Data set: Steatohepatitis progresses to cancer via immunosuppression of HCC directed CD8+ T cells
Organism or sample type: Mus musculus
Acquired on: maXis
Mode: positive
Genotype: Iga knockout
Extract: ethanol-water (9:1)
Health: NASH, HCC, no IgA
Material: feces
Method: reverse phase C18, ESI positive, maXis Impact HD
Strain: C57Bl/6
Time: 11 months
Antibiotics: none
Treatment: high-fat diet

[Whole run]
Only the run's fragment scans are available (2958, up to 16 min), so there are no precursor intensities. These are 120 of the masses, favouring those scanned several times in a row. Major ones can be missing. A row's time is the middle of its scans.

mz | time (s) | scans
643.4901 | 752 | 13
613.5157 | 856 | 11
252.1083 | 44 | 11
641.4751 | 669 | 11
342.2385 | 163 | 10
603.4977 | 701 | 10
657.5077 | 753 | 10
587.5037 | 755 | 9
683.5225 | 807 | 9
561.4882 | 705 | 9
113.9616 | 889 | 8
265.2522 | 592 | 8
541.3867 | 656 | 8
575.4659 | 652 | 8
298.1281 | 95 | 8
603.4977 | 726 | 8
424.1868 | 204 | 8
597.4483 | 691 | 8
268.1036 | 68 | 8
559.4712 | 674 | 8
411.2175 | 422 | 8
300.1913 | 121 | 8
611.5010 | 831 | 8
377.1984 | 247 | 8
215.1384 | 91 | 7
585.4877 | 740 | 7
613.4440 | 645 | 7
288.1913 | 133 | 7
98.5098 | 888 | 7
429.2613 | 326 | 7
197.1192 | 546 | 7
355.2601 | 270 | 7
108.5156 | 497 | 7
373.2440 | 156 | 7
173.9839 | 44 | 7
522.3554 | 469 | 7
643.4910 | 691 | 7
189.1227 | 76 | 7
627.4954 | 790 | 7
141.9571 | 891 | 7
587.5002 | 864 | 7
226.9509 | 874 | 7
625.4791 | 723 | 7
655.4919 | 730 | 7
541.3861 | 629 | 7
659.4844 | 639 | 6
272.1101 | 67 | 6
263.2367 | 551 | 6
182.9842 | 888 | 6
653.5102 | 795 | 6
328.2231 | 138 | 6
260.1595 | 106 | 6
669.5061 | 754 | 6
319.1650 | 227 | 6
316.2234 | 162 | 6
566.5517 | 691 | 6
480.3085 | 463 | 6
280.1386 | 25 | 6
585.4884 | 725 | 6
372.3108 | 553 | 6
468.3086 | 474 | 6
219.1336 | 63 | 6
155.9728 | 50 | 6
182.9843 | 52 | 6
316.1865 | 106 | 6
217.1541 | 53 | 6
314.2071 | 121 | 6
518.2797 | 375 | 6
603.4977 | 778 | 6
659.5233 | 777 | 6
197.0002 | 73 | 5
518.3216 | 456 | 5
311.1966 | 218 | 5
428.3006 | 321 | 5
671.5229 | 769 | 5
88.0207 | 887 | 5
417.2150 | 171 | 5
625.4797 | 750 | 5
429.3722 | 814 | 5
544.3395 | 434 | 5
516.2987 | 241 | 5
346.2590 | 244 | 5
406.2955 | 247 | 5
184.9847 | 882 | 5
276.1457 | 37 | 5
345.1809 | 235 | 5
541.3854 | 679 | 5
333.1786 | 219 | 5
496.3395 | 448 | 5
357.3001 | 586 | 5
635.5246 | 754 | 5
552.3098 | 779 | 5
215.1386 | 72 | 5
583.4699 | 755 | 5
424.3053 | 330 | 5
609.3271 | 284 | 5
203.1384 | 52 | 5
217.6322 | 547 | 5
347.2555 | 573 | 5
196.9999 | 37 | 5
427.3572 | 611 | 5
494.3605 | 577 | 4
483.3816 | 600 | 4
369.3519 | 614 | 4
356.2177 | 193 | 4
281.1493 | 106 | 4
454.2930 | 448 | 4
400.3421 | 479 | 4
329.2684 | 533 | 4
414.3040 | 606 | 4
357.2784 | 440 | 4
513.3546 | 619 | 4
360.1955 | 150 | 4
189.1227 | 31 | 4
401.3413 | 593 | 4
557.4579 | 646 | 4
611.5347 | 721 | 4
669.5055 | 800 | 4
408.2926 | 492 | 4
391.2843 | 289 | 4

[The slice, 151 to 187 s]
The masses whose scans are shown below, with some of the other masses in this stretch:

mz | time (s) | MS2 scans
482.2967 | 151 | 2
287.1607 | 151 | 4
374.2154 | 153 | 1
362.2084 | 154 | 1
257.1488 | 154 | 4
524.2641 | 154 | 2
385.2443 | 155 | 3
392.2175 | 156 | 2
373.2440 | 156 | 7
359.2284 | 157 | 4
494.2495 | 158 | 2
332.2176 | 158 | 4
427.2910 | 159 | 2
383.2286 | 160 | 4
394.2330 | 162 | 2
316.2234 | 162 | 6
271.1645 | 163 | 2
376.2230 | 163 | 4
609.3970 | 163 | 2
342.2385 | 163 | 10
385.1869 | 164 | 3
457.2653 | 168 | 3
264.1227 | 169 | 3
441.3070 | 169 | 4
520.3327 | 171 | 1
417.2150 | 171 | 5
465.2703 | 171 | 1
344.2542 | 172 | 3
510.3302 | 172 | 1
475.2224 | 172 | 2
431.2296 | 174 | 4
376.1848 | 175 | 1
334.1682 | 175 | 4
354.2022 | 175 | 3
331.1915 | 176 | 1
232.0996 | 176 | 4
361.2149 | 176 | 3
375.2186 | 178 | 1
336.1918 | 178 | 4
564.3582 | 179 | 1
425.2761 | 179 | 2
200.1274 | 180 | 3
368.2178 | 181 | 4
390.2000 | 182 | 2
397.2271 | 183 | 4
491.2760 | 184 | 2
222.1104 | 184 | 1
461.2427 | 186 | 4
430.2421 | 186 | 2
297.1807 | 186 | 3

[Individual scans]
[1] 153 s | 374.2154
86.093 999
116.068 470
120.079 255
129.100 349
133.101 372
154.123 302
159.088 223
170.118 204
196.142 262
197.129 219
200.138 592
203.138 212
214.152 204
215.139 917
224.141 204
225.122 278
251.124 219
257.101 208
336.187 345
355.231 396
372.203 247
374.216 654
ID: Low-mass fragments fit 154.123 C9H16NO+, 133.101 C10H13+. No confident formula. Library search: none.

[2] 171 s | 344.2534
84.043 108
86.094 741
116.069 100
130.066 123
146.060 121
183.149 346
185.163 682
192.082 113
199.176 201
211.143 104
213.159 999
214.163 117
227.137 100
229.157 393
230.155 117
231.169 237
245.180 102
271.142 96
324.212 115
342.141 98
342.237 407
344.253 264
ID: Best ion formula, uncertain: C17H34N3O4+. A better scan would help confirm this.

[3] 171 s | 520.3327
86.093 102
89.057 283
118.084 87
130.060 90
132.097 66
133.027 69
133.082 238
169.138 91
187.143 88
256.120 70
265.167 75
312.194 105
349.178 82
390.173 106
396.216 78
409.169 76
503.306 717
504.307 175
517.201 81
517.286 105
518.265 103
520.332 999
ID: Best ion formula, uncertain: C22H50NO12+. A better scan would help confirm this.

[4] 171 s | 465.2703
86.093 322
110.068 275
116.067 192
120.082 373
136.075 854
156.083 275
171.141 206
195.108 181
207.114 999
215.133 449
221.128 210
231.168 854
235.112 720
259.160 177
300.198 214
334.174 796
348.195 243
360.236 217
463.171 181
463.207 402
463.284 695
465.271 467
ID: Best ion formula, uncertain: C23H37N4O6+.

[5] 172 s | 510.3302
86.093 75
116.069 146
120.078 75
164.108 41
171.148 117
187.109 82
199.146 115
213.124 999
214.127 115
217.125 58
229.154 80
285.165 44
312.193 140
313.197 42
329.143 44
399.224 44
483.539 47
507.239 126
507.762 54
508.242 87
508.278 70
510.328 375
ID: Best ion formula, uncertain: C25H44N5O6+. A better scan would help confirm this. Confidence 0.61.
Chance of each structure for C25H43N5O6 [M+H]+: CC(C)C(N)C(=O)NC(C(=O)NC(C(=O)N1CCCC1C(=O)N1CCCC1C(=O)O)C(C)C)C(C)C: 0.41 | other: 0.59
Fragment ions: 171.148 C9H19N2O+ | 213.124 C10H17N2O3+ | 229.154 C11H21N2O3+ | 312.193 C17H28O5+• | 329.143 C13H21N4O6+ | 510.328 C25H44N5O6+ (precursor)

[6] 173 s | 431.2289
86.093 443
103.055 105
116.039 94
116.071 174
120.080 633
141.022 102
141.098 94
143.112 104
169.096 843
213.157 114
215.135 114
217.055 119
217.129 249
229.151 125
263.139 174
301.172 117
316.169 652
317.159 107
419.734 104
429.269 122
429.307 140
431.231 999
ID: Low-mass fragments fit 120.080 C8H10N+, 116.071 C5H10NO2+. Possible markers: 120.080 (phenylalanine immonium). No confident formula. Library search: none.

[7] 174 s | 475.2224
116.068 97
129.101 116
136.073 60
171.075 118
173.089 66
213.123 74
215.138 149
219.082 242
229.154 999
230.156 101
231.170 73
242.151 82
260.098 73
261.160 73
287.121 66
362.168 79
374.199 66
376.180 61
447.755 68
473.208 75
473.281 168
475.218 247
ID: Likely formula C20H34N4O7S ([M+H]+, ion C20H35N4O7S+). A better scan would help confirm this. Confidence 0.93.
Chance of each structure for C20H34N4O7S [M+H]+: CCC(C)C(NC(=O)C1CCCN1C(=O)C(CCSC)NC(=O)C(N)CC(=O)O)C(=O)O (in silico): 0.08 | CSCCC(NC(=O)C(N)CC(=O)O)C(=O)N1CCCC1C(=O)NC(CC(C)C)C(=O)O (in silico): 0.03 | other: 0.89
Fragment ions: 129.101 C6H13N2O+ | 171.075 C7H11N2O3+ | 213.123 C10H17N2O3+ | 215.138 C10H19N2O3+ | 219.082 C13H15OS+ | 229.154 C11H21N2O3+ | 231.170 C11H23N2O3+ | 261.160 C15H21N2O2+ | 287.121 C12H19N2O6+ | 362.168 C18H24N3O5+ | 374.199 C18H32NO5S+ | 475.218 C20H35N4O7S+ (precursor)

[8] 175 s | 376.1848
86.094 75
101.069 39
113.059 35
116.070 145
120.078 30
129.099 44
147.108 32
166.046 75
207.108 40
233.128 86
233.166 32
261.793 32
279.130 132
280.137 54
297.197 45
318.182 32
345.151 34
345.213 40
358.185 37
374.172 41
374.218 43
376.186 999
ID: Best ion formula, uncertain: C19H26N3O5+. A better scan would help confirm this.

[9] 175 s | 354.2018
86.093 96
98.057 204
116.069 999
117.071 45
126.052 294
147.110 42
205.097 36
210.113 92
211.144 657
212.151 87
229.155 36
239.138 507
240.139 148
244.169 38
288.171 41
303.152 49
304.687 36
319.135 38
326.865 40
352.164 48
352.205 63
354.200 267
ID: Best ion formula, uncertain: C17H28N3O5+. A better scan would help confirm this.

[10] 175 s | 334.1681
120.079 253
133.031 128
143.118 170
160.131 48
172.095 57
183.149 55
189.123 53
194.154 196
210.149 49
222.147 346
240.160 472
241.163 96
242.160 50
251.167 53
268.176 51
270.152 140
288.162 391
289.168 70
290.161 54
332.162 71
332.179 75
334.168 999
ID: Likely formula C15H27NO5S ([M+H]+, ion C15H28NO5S+). Confidence 0.88.
Chance of each structure for C15H27NO5S [M+H]+: CSCCC(NC(=O)CCCCCCCCC(=O)O)C(=O)O (in silico): 0.16 | other: 0.84
Fragment ions: 133.031 C5H9O2S+ | 194.154 C12H20NO+ | 210.149 C12H20NO2+ | 222.147 C13H20NO2+ | 240.160 C13H22NO3+ | 251.167 C12H27O3S+ | 270.152 C14H24NO2S+ | 288.162 C14H26NO3S+ | 334.168 C15H28NO5S+ (precursor)

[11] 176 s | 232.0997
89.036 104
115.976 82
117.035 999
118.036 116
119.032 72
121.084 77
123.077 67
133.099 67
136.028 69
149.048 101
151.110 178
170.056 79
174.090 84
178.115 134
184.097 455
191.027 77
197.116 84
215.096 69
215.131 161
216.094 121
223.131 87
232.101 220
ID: Composition C10H18NO3S+; not identified further. A better scan would help confirm this.

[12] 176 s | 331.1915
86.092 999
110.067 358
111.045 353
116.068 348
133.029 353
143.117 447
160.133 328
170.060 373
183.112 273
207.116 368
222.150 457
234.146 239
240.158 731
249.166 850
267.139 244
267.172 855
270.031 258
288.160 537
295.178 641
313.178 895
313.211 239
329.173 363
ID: Composition C20H27O4+; not identified further. A better scan would help confirm this. Some main peaks are unassigned, so the spectrum may be mixed.

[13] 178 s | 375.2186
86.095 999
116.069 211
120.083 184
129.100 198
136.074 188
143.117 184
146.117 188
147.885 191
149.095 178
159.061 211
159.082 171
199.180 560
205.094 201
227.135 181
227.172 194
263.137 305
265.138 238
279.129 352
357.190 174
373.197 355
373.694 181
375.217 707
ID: Low-mass fragments fit 146.117 C7H16NO2+. No confident formula. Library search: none.

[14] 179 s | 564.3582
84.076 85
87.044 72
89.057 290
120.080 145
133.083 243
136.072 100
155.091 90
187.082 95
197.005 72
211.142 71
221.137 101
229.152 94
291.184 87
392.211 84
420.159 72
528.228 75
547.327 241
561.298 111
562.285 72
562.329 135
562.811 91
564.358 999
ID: Best ion formula, uncertain: C24H54NO13+. A better scan would help confirm this.

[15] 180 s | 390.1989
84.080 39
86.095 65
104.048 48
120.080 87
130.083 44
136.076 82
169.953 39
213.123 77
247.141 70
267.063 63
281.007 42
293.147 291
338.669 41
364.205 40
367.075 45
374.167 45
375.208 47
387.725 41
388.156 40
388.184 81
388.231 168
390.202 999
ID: Low-mass fragments fit 136.076 C8H10NO+, 120.080 C8H10N+, 86.095 C5H12N+, 84.080 C5H10N+. Possible markers: 136.076 (tyrosine immonium), 120.080 (phenylalanine immonium), 86.095 (leucine or isoleucine immonium). No confident formula. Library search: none.

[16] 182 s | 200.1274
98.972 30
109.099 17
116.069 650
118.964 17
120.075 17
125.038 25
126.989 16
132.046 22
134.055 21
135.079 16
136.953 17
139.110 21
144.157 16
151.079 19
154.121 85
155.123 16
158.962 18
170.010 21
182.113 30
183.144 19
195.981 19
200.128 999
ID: Composition C10H18NO3+; not identified further. A better scan would help confirm this.

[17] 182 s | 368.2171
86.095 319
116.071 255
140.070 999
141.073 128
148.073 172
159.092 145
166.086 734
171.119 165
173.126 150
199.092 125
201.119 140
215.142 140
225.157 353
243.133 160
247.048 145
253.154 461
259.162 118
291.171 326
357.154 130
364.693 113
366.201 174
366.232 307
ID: Best ion formula, uncertain: C18H30N3O5+.

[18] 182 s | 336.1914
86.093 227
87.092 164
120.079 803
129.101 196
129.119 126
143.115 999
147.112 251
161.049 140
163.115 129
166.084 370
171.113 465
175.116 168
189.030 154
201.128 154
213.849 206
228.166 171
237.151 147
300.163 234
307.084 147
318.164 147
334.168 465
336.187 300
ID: Best ion formula, uncertain: C17H26N3O4+.

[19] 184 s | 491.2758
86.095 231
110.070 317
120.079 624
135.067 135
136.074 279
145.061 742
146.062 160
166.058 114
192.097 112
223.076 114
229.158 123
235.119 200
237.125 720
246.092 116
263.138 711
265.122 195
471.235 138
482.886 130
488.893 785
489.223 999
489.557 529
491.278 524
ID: Low-mass fragments fit 120.079 C8H10N+, 110.070 C5H8N3+. Possible markers: 120.079 (phenylalanine immonium), 110.070 (histidine immonium). No confident formula. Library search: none.

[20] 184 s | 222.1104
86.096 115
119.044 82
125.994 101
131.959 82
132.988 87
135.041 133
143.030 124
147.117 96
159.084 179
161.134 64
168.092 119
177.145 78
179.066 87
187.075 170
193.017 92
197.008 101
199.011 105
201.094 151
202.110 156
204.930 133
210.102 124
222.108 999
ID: Best ion formula, uncertain: C10H17NNaO3+. This ion alone may not settle the call.

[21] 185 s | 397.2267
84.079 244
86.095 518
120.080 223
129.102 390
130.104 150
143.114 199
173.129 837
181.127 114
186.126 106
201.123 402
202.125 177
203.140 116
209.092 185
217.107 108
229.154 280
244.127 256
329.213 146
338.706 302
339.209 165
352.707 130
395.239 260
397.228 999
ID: Low-mass fragments fit 129.102 C6H13N2O+, 120.080 C8H10N+. Possible markers: 120.080 (phenylalanine immonium). No confident formula. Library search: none.

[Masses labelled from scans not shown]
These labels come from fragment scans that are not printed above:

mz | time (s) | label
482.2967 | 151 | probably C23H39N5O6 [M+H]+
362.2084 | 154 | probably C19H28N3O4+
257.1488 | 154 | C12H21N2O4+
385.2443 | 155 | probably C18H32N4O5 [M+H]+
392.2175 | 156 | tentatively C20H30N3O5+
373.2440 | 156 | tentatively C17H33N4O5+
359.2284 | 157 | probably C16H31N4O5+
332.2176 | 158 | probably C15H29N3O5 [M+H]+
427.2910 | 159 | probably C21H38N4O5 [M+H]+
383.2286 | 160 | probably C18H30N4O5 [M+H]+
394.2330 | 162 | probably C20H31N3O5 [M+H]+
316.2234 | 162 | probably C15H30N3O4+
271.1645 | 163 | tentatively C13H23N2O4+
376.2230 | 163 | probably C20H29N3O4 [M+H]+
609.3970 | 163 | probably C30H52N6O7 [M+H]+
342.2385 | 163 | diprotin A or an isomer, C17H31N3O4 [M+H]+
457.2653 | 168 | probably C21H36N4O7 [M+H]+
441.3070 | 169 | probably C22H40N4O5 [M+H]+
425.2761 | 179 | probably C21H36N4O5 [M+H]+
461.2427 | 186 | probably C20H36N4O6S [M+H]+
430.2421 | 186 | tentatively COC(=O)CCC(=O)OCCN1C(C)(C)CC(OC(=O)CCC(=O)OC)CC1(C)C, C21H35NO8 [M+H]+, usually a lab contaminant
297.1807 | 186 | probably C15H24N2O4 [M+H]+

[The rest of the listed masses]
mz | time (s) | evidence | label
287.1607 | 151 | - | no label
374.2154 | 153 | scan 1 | no label
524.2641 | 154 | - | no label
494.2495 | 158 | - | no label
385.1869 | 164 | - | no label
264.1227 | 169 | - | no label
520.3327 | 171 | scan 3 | tentatively C22H50NO12+
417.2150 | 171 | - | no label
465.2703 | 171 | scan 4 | tentatively C23H37N4O6+
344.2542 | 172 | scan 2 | tentatively C17H34N3O4+
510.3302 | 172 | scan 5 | tentatively C25H44N5O6+
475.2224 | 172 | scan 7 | probably C20H34N4O7S [M+H]+
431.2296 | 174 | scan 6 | no label
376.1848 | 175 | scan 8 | tentatively C19H26N3O5+
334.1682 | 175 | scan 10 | probably C15H27NO5S [M+H]+
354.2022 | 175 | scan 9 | tentatively C17H28N3O5+
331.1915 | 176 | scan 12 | probably C20H27O4+ (the spectrum may be mixed)
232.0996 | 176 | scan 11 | probably C10H18NO3S+
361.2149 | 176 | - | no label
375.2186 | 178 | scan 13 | no label
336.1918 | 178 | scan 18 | tentatively C17H26N3O4+
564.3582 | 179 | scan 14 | tentatively C24H54NO13+
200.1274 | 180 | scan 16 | probably C10H18NO3+
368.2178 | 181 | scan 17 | tentatively C18H30N3O5+
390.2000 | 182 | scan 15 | no label
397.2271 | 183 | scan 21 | no label
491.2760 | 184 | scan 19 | no label
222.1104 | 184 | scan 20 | tentatively C10H17NNaO3+